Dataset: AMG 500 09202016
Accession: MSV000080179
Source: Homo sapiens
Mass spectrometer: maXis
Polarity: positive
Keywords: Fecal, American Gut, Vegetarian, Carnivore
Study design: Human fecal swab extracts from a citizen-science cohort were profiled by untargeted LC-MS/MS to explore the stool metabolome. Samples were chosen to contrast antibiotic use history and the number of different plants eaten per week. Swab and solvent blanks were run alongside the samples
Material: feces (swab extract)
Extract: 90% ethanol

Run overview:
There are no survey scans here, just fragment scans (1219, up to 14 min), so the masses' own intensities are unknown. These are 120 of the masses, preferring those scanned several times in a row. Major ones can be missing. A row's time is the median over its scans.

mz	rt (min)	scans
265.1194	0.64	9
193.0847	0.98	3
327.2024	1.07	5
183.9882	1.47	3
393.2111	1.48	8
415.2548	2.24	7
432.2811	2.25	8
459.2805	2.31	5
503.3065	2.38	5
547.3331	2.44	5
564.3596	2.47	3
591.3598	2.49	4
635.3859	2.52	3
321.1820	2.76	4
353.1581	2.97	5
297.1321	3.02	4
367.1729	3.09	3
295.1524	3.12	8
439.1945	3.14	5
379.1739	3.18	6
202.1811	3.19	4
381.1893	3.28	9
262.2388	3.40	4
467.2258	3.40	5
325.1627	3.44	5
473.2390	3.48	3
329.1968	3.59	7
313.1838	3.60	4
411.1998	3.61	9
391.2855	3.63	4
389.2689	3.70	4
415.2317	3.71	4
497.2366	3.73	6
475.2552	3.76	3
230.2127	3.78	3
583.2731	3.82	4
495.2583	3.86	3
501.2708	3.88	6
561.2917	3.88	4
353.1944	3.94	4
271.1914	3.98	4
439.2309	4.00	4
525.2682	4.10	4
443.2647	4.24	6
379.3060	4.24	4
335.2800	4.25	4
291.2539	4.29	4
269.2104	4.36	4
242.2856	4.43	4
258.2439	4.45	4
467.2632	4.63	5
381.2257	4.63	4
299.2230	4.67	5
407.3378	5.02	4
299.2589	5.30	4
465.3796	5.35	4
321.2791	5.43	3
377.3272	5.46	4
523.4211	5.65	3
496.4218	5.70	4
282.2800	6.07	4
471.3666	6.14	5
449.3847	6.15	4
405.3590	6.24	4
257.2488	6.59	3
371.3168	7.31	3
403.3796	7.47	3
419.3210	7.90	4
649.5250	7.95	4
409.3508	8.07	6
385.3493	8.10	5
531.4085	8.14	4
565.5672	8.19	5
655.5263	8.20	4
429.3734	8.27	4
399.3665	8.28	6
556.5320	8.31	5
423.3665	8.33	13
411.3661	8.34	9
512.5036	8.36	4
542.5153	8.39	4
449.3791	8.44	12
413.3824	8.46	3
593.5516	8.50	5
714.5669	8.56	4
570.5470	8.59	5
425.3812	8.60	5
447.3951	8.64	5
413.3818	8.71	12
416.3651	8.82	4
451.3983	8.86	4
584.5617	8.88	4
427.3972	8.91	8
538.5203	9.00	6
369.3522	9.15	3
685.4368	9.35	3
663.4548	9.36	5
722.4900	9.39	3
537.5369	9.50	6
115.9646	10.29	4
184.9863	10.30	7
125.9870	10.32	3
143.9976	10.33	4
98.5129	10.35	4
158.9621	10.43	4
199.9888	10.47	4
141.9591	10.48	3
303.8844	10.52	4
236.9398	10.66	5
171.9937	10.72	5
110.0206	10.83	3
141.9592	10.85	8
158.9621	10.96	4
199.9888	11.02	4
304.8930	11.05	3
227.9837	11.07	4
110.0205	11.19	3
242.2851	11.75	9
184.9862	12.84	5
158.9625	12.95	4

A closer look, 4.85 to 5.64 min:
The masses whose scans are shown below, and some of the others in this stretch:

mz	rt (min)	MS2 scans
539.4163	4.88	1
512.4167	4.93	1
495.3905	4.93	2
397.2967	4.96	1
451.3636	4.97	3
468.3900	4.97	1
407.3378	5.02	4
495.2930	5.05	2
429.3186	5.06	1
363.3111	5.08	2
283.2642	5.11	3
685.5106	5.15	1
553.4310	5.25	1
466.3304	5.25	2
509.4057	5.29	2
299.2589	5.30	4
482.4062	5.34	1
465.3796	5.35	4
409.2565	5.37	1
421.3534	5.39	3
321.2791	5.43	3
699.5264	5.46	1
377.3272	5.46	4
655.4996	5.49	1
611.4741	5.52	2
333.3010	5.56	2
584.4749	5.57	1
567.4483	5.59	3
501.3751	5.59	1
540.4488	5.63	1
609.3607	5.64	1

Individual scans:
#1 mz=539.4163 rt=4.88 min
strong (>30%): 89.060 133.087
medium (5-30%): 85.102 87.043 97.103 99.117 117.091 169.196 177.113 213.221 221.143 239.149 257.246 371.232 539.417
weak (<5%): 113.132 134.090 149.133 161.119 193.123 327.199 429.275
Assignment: C28H59O9+; most likely C28H58O9 as [M+H]+. No structure assigned.

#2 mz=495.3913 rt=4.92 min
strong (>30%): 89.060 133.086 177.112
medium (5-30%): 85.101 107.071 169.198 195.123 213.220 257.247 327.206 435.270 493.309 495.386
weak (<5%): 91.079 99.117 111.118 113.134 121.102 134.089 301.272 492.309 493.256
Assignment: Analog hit: Laureth-5 | CCCCCCCCCCCCOCCOCCOCCOCCOCCO | [M+H]+ | delta +88.0524 | +C4H8O2. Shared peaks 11, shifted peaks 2. Ion C26H55O8+, neutral C26H54O8. The formula is firmer than the structure.
Peak formulas, by exact mass:
m/z 85.101 C6H13+
m/z 89.060 C4H9O2+
m/z 99.117 C7H15+
m/z 133.086 C6H13O3+
m/z 177.112 C8H17O4+
m/z 195.123 C8H19O5+
m/z 257.247 C16H33O2+
m/z 495.386 C26H55O8+ (precursor)

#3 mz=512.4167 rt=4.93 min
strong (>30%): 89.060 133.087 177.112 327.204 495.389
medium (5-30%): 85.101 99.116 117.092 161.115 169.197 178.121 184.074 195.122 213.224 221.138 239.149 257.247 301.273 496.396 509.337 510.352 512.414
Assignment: Comes out with scan 2, and together they fit one molecule, C26H54O8, as [M+H]+ there and [M+NH4]+ here. Tentatively Dodecylheptaglycol, CCCCCCCCCCCCOCCOCCOCCOCCOCCOCCOCCO or a related isomer (C26H54O8, [M+NH4]+). (p = 0.67). Likely class: Organooxygen compounds.
Peak formulas, by exact mass:
m/z 85.101 C6H13+
m/z 89.060 C4H9O2+
m/z 99.116 C7H15+
m/z 117.092 C6H13O2+
m/z 133.087 C6H13O3+
m/z 177.112 C8H17O4+
m/z 195.122 C8H19O5+
m/z 221.138 C10H21O5+
m/z 239.149 C10H23O6+
m/z 257.247 C16H33O2+
m/z 495.389 C26H55O8+ (loss of NH3)
m/z 512.414 C26H58NO8+ (precursor)

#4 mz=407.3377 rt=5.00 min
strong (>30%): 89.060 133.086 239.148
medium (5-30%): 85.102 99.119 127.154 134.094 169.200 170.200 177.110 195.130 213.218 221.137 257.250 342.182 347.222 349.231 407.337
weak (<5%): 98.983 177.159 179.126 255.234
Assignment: Tentatively Laureth-5, CCCCCCCCCCCCOCCOCCOCCOCCOCCO or a related isomer (C22H46O6, [M+H]+). A better scan would help confirm this. (p = 0.52).
Possible structures for C22H46O6 [M+H]+ (probability):
Laureth-5, CCCCCCCCCCCCOCCOCCOCCOCCOCCO: 0.35
CCCCCCCCC(C)CCOCCOCCOCCOCCOCCO: 0.06
CCCCCCCCCCC(C)OCCOCCOCCOCCOCCO: 0.04
CCCCCCCCCC(C)COCCOCCOCCOCCOCCO: 0.03
not listed: 0.52
Peak formulas, by exact mass:
m/z 85.102 C6H13+
m/z 239.148 C10H23O6+
m/z 407.337 C22H47O6+ (precursor)

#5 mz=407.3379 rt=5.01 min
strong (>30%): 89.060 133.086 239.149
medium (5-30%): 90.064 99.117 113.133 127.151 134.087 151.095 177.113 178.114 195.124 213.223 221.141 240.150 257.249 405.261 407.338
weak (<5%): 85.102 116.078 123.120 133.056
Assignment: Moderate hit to Laureth-5, CCCCCCCCCCCCOCCOCCOCCOCCOCCO; C22H46O6 as [M+H]+. The formula is firmer than the structure. Branching and double-bond position are not determined by this spectrum. Belongs to Organic oxygen compounds / Organooxygen compounds.
Peak formulas, by exact mass:
m/z 85.102 C6H13+
m/z 99.117 C7H15+
m/z 113.133 C8H17+
m/z 151.095 C6H15O4+
m/z 195.124 C8H19O5+
m/z 239.149 C10H23O6+
m/z 407.338 C22H47O6+ (precursor)

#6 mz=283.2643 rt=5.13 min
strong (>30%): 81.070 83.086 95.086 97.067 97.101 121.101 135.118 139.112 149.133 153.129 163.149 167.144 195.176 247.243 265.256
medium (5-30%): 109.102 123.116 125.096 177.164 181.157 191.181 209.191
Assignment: The ion is C18H35O2+. (p = 1.00).
Peak formulas, by exact mass:
m/z 81.070 C6H9+
m/z 83.086 C6H11+
m/z 95.086 C7H11+
m/z 97.101 C7H13+
m/z 109.102 C8H13+
m/z 121.101 C9H13+
m/z 123.116 C9H15+
m/z 125.096 C8H13O+
m/z 135.118 C10H15+
m/z 139.112 C9H15O+
m/z 149.133 C11H17+
m/z 209.191 C14H25O+ (loss of C4H10O)
m/z 247.243 C18H31+ (loss of 2 H2O)

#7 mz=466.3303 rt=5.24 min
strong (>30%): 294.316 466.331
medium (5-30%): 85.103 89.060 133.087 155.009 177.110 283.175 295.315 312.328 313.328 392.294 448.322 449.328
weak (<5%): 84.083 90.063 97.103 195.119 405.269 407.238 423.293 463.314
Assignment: Tentatively the lipid LPE O-18:1 (C23H48NO6P, [M+H]+). A better scan would help confirm this. (p = 0.58).
Peak formulas, by exact mass:
m/z 155.009 C3H8O5P+
m/z 294.316 C20H40N+
m/z 392.294 C20H43NO4P+ (loss of C3H6O2)
m/z 466.331 C23H49NO6P+ (precursor)

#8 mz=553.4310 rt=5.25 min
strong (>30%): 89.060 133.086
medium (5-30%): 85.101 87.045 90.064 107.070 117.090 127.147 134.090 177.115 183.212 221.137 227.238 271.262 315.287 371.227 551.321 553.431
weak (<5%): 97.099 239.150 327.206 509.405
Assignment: C29H61O9+; most likely C29H60O9 as [M+H]+. No structure assigned. (p = 0.95). Likely class: Organooxygen compounds.
Possible structures for C29H60O9 [M+H]+ (probability):
CCCCCCCCCCCCCOCCOCCOCCOCCOCCOCCOCCOCCO: 0.36
CC(C)CCCCCCCCCCOCCOCCOCCOCCOCCOCCOCCOCCO: 0.05
not listed: 0.59
Peak formulas, by exact mass:
m/z 85.101 C6H13+
m/z 89.060 C4H9O2+
m/z 107.070 C4H11O3+
m/z 117.090 C6H13O2+
m/z 127.147 C9H19+
m/z 133.086 C6H13O3+
m/z 183.212 C13H27+
m/z 221.137 C10H21O5+
m/z 239.150 C10H23O6+
m/z 271.262 C17H35O2+
m/z 315.287 C19H39O3+
m/z 371.227 C16H35O9+
m/z 509.405 C27H57O8+ (loss of C2H4O)
m/z 553.431 C29H61O9+ (precursor)

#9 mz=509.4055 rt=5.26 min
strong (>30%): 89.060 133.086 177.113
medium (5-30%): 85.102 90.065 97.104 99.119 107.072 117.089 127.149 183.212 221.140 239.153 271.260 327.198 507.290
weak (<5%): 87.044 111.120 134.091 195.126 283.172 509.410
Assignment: C27H57O8+; most likely C27H56O8 as [M+H]+. No structure assigned. A better scan would help confirm this. (p = 0.84).
Possible structures for C27H56O8 [M+H]+ (probability):
CCCCCCCCCCCCCOCCOCCOCCOCCOCCOCCOCCO: 0.22
CC(C)CCCCCCCCCCOCCOCCOCCOCCOCCOCCOCCO: 0.09
not listed: 0.69
Peak formulas, by exact mass:
m/z 87.044 C4H7O2+
m/z 509.410 C27H57O8+ (precursor)

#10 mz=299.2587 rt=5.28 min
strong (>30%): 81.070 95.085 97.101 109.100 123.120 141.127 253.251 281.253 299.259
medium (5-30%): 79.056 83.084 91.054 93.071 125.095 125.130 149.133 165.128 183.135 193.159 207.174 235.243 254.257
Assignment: The ion is C18H35O3+. (p = 0.99).
Peak formulas, by exact mass:
m/z 81.070 C6H9+
m/z 91.054 C7H7+
m/z 95.085 C7H11+
m/z 97.101 C7H13+
m/z 109.100 C8H13+
m/z 141.127 C9H17O+
m/z 149.133 C11H17+
m/z 235.243 C17H31+ (loss of CH2O2 + H2O)
m/z 253.251 C17H33O+ (loss of CH2O2)
m/z 299.259 C18H35O3+ (precursor)

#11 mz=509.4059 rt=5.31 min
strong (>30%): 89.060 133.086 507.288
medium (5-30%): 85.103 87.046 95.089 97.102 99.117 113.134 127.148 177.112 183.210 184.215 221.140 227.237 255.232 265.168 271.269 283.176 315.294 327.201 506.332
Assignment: C27H57O8+; most likely C27H56O8 as [M+H]+. No structure assigned. (p = 0.94). Likely class: Organooxygen compounds.
Possible structures for C27H56O8 [M+H]+ (probability):
CCCCCCCCCCCCCOCCOCCOCCOCCOCCOCCOCCO: 0.13
CC(C)CCCCCCCCCCOCCOCCOCCOCCOCCOCCOCCO: 0.09
not listed: 0.78
Peak formulas, by exact mass:
m/z 97.102 C7H13+
m/z 99.117 C7H15+
m/z 127.148 C9H19+
m/z 183.210 C13H27+
m/z 227.237 C15H31O+
m/z 255.232 C16H31O2+
m/z 283.176 C12H27O7+
m/z 327.201 C14H31O8+

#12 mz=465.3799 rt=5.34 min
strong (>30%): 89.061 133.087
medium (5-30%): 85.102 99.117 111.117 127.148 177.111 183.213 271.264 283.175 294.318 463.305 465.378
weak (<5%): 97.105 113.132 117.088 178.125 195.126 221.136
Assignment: C25H53O7+; most likely C25H52O7 as [M+H]+. No structure assigned. (p = 0.96). Likely class: Organooxygen compounds.
Peak formulas, by exact mass:
m/z 85.102 C6H13+
m/z 99.117 C7H15+
m/z 111.117 C8H15+
m/z 113.132 C8H17+
m/z 127.148 C9H19+
m/z 271.264 C17H35O2+
m/z 283.175 C12H27O7+
m/z 465.378 C25H53O7+ (precursor)

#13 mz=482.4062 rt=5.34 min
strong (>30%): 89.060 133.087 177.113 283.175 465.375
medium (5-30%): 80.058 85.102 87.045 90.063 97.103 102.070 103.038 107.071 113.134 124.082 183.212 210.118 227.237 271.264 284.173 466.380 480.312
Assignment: Elutes with scan 12, and the two masses fit one molecule, C25H52O7, as [M+H]+ there and [M+NH4]+ here. So this ion is probably C25H56NO7+.
Possible structures for C25H52O7 [M+NH4]+ (probability):
CCCCCCCCCCCCCOCCOCCOCCOCCOCCOCCO: 0.27
CC(C)CCCCCCCCCCOCCOCCOCCOCCOCCOCCO: 0.12
not listed: 0.61
Peak formulas, by exact mass:
m/z 85.102 C6H13+
m/z 87.045 C4H7O2+
m/z 103.038 C4H7O3+
m/z 107.071 C4H11O3+
m/z 183.212 C13H27+
m/z 227.237 C15H31O+
m/z 283.175 C12H27O7+
m/z 465.375 C25H53O7+ (loss of NH3)

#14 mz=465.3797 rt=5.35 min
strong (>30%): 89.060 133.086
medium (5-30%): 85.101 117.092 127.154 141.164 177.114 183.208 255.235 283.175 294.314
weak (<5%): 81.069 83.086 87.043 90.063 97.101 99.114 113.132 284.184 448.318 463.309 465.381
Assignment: C25H53O7+; most likely C25H52O7 as [M+H]+. No structure assigned. (p = 0.95). Likely class: Organooxygen compounds.
Peak formulas, by exact mass:
m/z 85.101 C6H13+
m/z 141.164 C10H21+
m/z 283.175 C12H27O7+
m/z 465.381 C25H53O7+ (precursor)

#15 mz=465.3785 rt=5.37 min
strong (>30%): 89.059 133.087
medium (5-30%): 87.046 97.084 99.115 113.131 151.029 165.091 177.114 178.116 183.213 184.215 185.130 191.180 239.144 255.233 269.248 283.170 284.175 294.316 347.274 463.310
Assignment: Best ion formula, uncertain: C25H53O7+. (p = 0.83).
Possible structures for C25H52O7 [M+H]+ (probability):
CCCCCCCCCCCCCOCCOCCOCCOCCOCCOCCO: 0.38
CC(C)CCCCCCCCCCOCCOCCOCCOCCOCCOCCO: 0.07
not listed: 0.55
Peak formulas, by exact mass:
m/z 165.091 C10H13O2+
m/z 191.180 C14H23+
m/z 255.233 C16H31O2+

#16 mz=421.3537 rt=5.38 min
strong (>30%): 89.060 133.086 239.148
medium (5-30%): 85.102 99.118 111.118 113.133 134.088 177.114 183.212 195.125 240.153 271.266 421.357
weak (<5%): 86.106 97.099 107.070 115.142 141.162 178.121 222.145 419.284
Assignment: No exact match. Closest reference: Laureth-5, CCCCCCCCCCCCOCCOCCOCCOCCOCCO ([M+H]+ 407.3367), shifted by +14.0157 (+CH2). (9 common, 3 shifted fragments) So [M+H]+ of C23H48O6. Probably one more CH2 (methylated form or homolog); the site is not known. The link is tentative.
Peak formulas, by exact mass:
m/z 85.102 C6H13+
m/z 111.118 C8H15+
m/z 113.133 C8H17+
m/z 183.212 C13H27+
m/z 239.148 C10H23O6+

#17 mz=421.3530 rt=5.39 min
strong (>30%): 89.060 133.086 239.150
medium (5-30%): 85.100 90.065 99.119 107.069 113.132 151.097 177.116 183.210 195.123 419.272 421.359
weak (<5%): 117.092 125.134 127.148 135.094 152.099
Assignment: C23H49O6+; most likely C23H48O6 as [M+H]+. No structure assigned. (p = 0.94). Likely class: Organooxygen compounds.
Possible structures for C23H48O6 [M+H]+ (probability):
2-[2-[2-[2-(2-tridecoxyethoxy)ethoxy]ethoxy]ethoxy]ethanol, CCCCCCCCCCCCCOCCOCCOCCOCCOCCO: 0.46
CC(C)CC(C)CC(C)CC(C)COCCOCCOCCOCCOCCO: 0.04
CC(C)CC(C)CCCC(C)CCOCCOCCOCCOCCOCCO: 0.03
not listed: 0.47
Peak formulas, by exact mass:
m/z 113.132 C8H17+
m/z 117.092 C6H13O2+
m/z 183.210 C13H27+
m/z 195.123 C8H19O5+
m/z 239.150 C10H23O6+

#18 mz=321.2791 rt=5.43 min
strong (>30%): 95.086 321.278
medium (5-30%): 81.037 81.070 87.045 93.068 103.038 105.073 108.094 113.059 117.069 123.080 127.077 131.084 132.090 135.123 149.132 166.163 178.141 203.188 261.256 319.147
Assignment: The ion is C21H37O2+.

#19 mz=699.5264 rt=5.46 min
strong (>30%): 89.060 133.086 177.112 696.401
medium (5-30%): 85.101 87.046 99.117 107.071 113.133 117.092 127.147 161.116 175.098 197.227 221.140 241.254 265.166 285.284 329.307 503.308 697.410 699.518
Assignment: C36H75O12+; most likely C36H74O12 as [M+H]+. No structure assigned. (p = 0.92). Likely class: Organooxygen compounds.
Possible structures for C36H74O12 [M+H]+ (probability):
CCCCCCCCCCCCCCOCCOCCOCCOCCOCCOCCOCCOCCOCCOCCOCCO: 0.47
not listed: 0.53
Peak formulas, by exact mass:
m/z 85.101 C6H13+
m/z 89.060 C4H9O2+
m/z 99.117 C7H15+
m/z 107.071 C4H11O3+
m/z 113.133 C8H17+
m/z 127.147 C9H19+
m/z 133.086 C6H13O3+
m/z 161.116 C8H17O3+
m/z 177.112 C8H17O4+
m/z 503.308 C22H47O12+
m/z 699.518 C36H75O12+ (precursor)

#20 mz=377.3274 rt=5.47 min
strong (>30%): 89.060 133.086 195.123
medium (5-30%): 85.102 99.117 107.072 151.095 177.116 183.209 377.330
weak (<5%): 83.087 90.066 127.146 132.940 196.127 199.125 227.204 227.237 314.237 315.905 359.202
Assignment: C21H45O5+; most likely C21H44O5 as [M+H]+. No structure assigned. (p = 0.98). Likely class: Organooxygen compounds.
Possible structures for C21H44O5 [M+H]+ (probability):
2-[2-[2-(2-tridecoxyethoxy)ethoxy]ethoxy]ethanol, CCCCCCCCCCCCCOCCOCCOCCOCCO: 0.43
2-[2-[2-[2-(11-methyldodecoxy)ethoxy]ethoxy]ethoxy]ethanol, CC(C)CCCCCCCCCCOCCOCCOCCOCCO: 0.05
not listed: 0.52
Peak formulas, by exact mass:
m/z 85.102 C6H13+
m/z 99.117 C7H15+
m/z 151.095 C6H15O4+
m/z 195.123 C8H19O5+
m/z 377.330 C21H45O5+ (precursor)

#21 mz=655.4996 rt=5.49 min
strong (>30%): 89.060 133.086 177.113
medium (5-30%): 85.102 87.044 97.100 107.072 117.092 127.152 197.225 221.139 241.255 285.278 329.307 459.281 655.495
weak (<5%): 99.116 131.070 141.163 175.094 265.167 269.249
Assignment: C34H71O11+; most likely C34H70O11 as [M+H]+. No structure assigned. (p = 0.94). Likely class: Organooxygen compounds.
Possible structures for C34H70O11 [M+H]+ (probability):
CCCCCCCCCCCCCCOCCOCCOCCOCCOCCOCCOCCOCCOCCOCCO: 0.47
not listed: 0.53
Peak formulas, by exact mass:
m/z 85.102 C6H13+
m/z 87.044 C4H7O2+
m/z 89.060 C4H9O2+
m/z 97.100 C7H13+
m/z 99.116 C7H15+
m/z 131.070 C6H11O3+
m/z 133.086 C6H13O3+
m/z 141.163 C10H21+
m/z 177.113 C8H17O4+
m/z 197.225 C14H29+
m/z 221.139 C10H21O5+
m/z 269.249 C17H33O2+
m/z 285.278 C18H37O2+
m/z 459.281 C20H43O11+
m/z 655.495 C34H71O11+ (precursor)

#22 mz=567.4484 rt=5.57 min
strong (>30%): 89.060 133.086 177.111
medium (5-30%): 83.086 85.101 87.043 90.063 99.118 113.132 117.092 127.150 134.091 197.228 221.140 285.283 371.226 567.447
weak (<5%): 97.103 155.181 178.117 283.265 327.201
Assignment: C30H63O9+; most likely C30H62O9 as [M+H]+. No structure assigned. (p = 0.94). Likely class: Organooxygen compounds.
Possible structures for C30H62O9 [M+H]+ (probability):
CCCCCCCCCCCCCCOCCOCCOCCOCCOCCOCCOCCOCCO: 0.49
not listed: 0.51
Peak formulas, by exact mass:
m/z 83.086 C6H11+
m/z 85.101 C6H13+
m/z 87.043 C4H7O2+
m/z 89.060 C4H9O2+
m/z 99.118 C7H15+
m/z 113.132 C8H17+
m/z 117.092 C6H13O2+
m/z 133.086 C6H13O3+
m/z 177.111 C8H17O4+
m/z 327.201 C14H31O8+
m/z 371.226 C16H35O9+
m/z 567.447 C30H63O9+ (precursor)

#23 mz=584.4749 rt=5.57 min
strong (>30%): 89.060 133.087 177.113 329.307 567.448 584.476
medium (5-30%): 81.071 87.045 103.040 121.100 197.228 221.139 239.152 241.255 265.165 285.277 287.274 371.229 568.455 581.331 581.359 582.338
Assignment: Appears at about the same time as scan 22, and together they fit one molecule, C30H62O9, as [M+H]+ there and [M+NH4]+ here. So this ion is probably C30H66NO9+.
Possible structures for C30H62O9 [M+NH4]+ (probability):
CCCCCCCCCCCCCCOCCOCCOCCOCCOCCOCCOCCOCCO: 0.51
not listed: 0.49
Peak formulas, by exact mass:
m/z 87.045 C4H7O2+
m/z 89.060 C4H9O2+
m/z 103.040 C4H7O3+
m/z 133.087 C6H13O3+
m/z 177.113 C8H17O4+
m/z 221.139 C10H21O5+
m/z 265.165 C12H25O6+
m/z 285.277 C18H37O2+
m/z 287.274 C21H35+
m/z 371.229 C16H35O9+
m/z 567.448 C30H63O9+ (loss of NH3)
m/z 584.476 C30H66NO9+ (precursor)

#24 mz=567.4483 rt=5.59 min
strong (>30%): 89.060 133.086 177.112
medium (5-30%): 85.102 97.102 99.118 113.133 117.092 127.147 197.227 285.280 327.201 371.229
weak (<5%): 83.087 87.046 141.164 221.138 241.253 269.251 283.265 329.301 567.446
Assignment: C30H63O9+; most likely C30H62O9 as [M+H]+. No structure assigned. (p = 0.94). Likely class: Organooxygen compounds.
Possible structures for C30H62O9 [M+H]+ (probability):
CCCCCCCCCCCCCCOCCOCCOCCOCCOCCOCCOCCOCCO: 0.49
not listed: 0.51
Peak formulas, by exact mass:
m/z 85.102 C6H13+
m/z 89.060 C4H9O2+
m/z 113.133 C8H17+
m/z 117.092 C6H13O2+
m/z 127.147 C9H19+
m/z 133.086 C6H13O3+
m/z 177.112 C8H17O4+
m/z 197.227 C14H29+
m/z 327.201 C14H31O8+
m/z 371.229 C16H35O9+
m/z 567.446 C30H63O9+ (precursor)

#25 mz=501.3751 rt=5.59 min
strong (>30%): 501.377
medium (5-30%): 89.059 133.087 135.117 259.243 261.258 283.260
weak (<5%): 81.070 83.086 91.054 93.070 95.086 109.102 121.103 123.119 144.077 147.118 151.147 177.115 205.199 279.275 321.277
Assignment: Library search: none. No formula scored well. Fragments with one fitting formula: 151.147 C11H19+, 135.117 C10H15+, 133.087 C6H13O3+, 95.086 C7H11+, 93.070 C7H9+, 91.054 C7H7+, 89.059 C4H9O2+, 83.086 C6H11+, 81.070 C6H9+. Possible markers: 133.087 (polyethylene glycol unit), 91.054 (benzyl or tropylium), 89.059 (polyethylene glycol unit).

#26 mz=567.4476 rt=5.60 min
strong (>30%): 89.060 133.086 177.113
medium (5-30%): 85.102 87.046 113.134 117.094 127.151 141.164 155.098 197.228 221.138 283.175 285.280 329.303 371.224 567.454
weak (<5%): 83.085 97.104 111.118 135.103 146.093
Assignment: C30H63O9+; most likely C30H62O9 as [M+H]+. No structure assigned. (p = 0.94). Likely class: Organooxygen compounds.
Possible structures for C30H62O9 [M+H]+ (probability):
CCCCCCCCCCCCCCOCCOCCOCCOCCOCCOCCOCCOCCO: 0.49
not listed: 0.51
Peak formulas, by exact mass:
m/z 83.085 C6H11+
m/z 85.102 C6H13+
m/z 89.060 C4H9O2+
m/z 133.086 C6H13O3+
m/z 141.164 C10H21+
m/z 221.138 C10H21O5+
m/z 283.175 C12H27O7+
m/z 329.303 C20H41O3+

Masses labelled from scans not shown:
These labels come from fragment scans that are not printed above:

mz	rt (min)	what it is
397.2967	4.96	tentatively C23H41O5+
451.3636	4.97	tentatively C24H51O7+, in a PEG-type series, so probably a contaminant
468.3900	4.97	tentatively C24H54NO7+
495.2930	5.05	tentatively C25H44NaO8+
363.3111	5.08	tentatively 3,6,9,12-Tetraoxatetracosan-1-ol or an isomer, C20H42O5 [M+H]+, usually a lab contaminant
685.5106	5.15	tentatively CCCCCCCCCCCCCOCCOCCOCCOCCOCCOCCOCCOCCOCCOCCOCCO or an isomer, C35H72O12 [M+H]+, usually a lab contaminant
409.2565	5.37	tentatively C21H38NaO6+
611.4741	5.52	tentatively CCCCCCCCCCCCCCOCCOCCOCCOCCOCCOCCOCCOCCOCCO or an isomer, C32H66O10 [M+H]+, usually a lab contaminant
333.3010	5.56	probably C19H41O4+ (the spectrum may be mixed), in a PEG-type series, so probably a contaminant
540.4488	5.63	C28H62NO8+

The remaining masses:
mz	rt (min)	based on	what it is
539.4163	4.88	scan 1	probably C28H58O9 [M+H]+, in a PEG-type series, so probably a contaminant
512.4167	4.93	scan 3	tentatively Dodecylheptaglycol or an isomer, C26H54O8 [M+NH4]+, usually a lab contaminant
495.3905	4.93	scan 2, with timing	probably [M+H]+ of the molecule that gives 512.4167 (tentatively Dodecylheptaglycol or an isomer), usually a lab contaminant
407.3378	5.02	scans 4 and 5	tentatively Laureth-5 or an isomer, C22H46O6 [M+H]+, usually a lab contaminant
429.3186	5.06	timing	probably [M+Na]+ of the molecule that gives 407.3378 (tentatively Laureth-5 or an isomer), usually a lab contaminant
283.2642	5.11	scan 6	C18H35O2+
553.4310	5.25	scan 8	probably C29H60O9 [M+H]+, in a PEG-type series, so probably a contaminant
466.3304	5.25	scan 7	tentatively LPE O-18:1, C23H48NO6P [M+H]+
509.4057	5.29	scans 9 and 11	probably C27H56O8 [M+H]+, in a PEG-type series, so probably a contaminant
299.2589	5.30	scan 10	C18H35O3+
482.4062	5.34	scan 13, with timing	probably [M+NH4]+ of the molecule that gives 465.3796 (C25H52O7), in a PEG-type series, so probably a contaminant
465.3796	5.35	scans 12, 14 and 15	probably C25H52O7 [M+H]+, in a PEG-type series, so probably a contaminant
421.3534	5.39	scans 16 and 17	probably C23H48O6 [M+H]+, in a PEG-type series, so probably a contaminant
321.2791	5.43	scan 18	probably C21H37O2+
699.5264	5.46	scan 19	probably C36H74O12 [M+H]+, in a PEG-type series, so probably a contaminant
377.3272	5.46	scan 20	probably C21H44O5 [M+H]+, in a PEG-type series, so probably a contaminant
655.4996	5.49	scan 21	probably C34H70O11 [M+H]+, in a PEG-type series, so probably a contaminant
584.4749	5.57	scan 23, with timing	probably [M+NH4]+ of the molecule that gives 567.4483 (C30H62O9), in a PEG-type series, so probably a contaminant
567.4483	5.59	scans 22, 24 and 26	probably C30H62O9 [M+H]+, in a PEG-type series, so probably a contaminant
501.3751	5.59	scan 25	no label
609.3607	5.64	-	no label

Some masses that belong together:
- At 4.93 min, 2 masses probably come from one molecule, tentatively Dodecylheptaglycol or an isomer (C26H54O8), usually a lab contaminant: 512.4167 [M+NH4]+ and 495.3905 [M+H]+.
- At 5.02 min, 2 masses probably come from one molecule, tentatively Laureth-5 or an isomer (C22H46O6), usually a lab contaminant: 407.3378 [M+H]+ and 429.3186 [M+Na]+.
- At 5.35 min, 2 masses probably come from one molecule, C25H52O7, in a PEG-type series, so probably a contaminant: 465.3796 [M+H]+ and 482.4062 [M+NH4]+.
- At 5.59 min, 2 masses probably come from one molecule, C30H62O9, in a PEG-type series, so probably a contaminant: 567.4483 [M+H]+ and 584.4749 [M+NH4]+.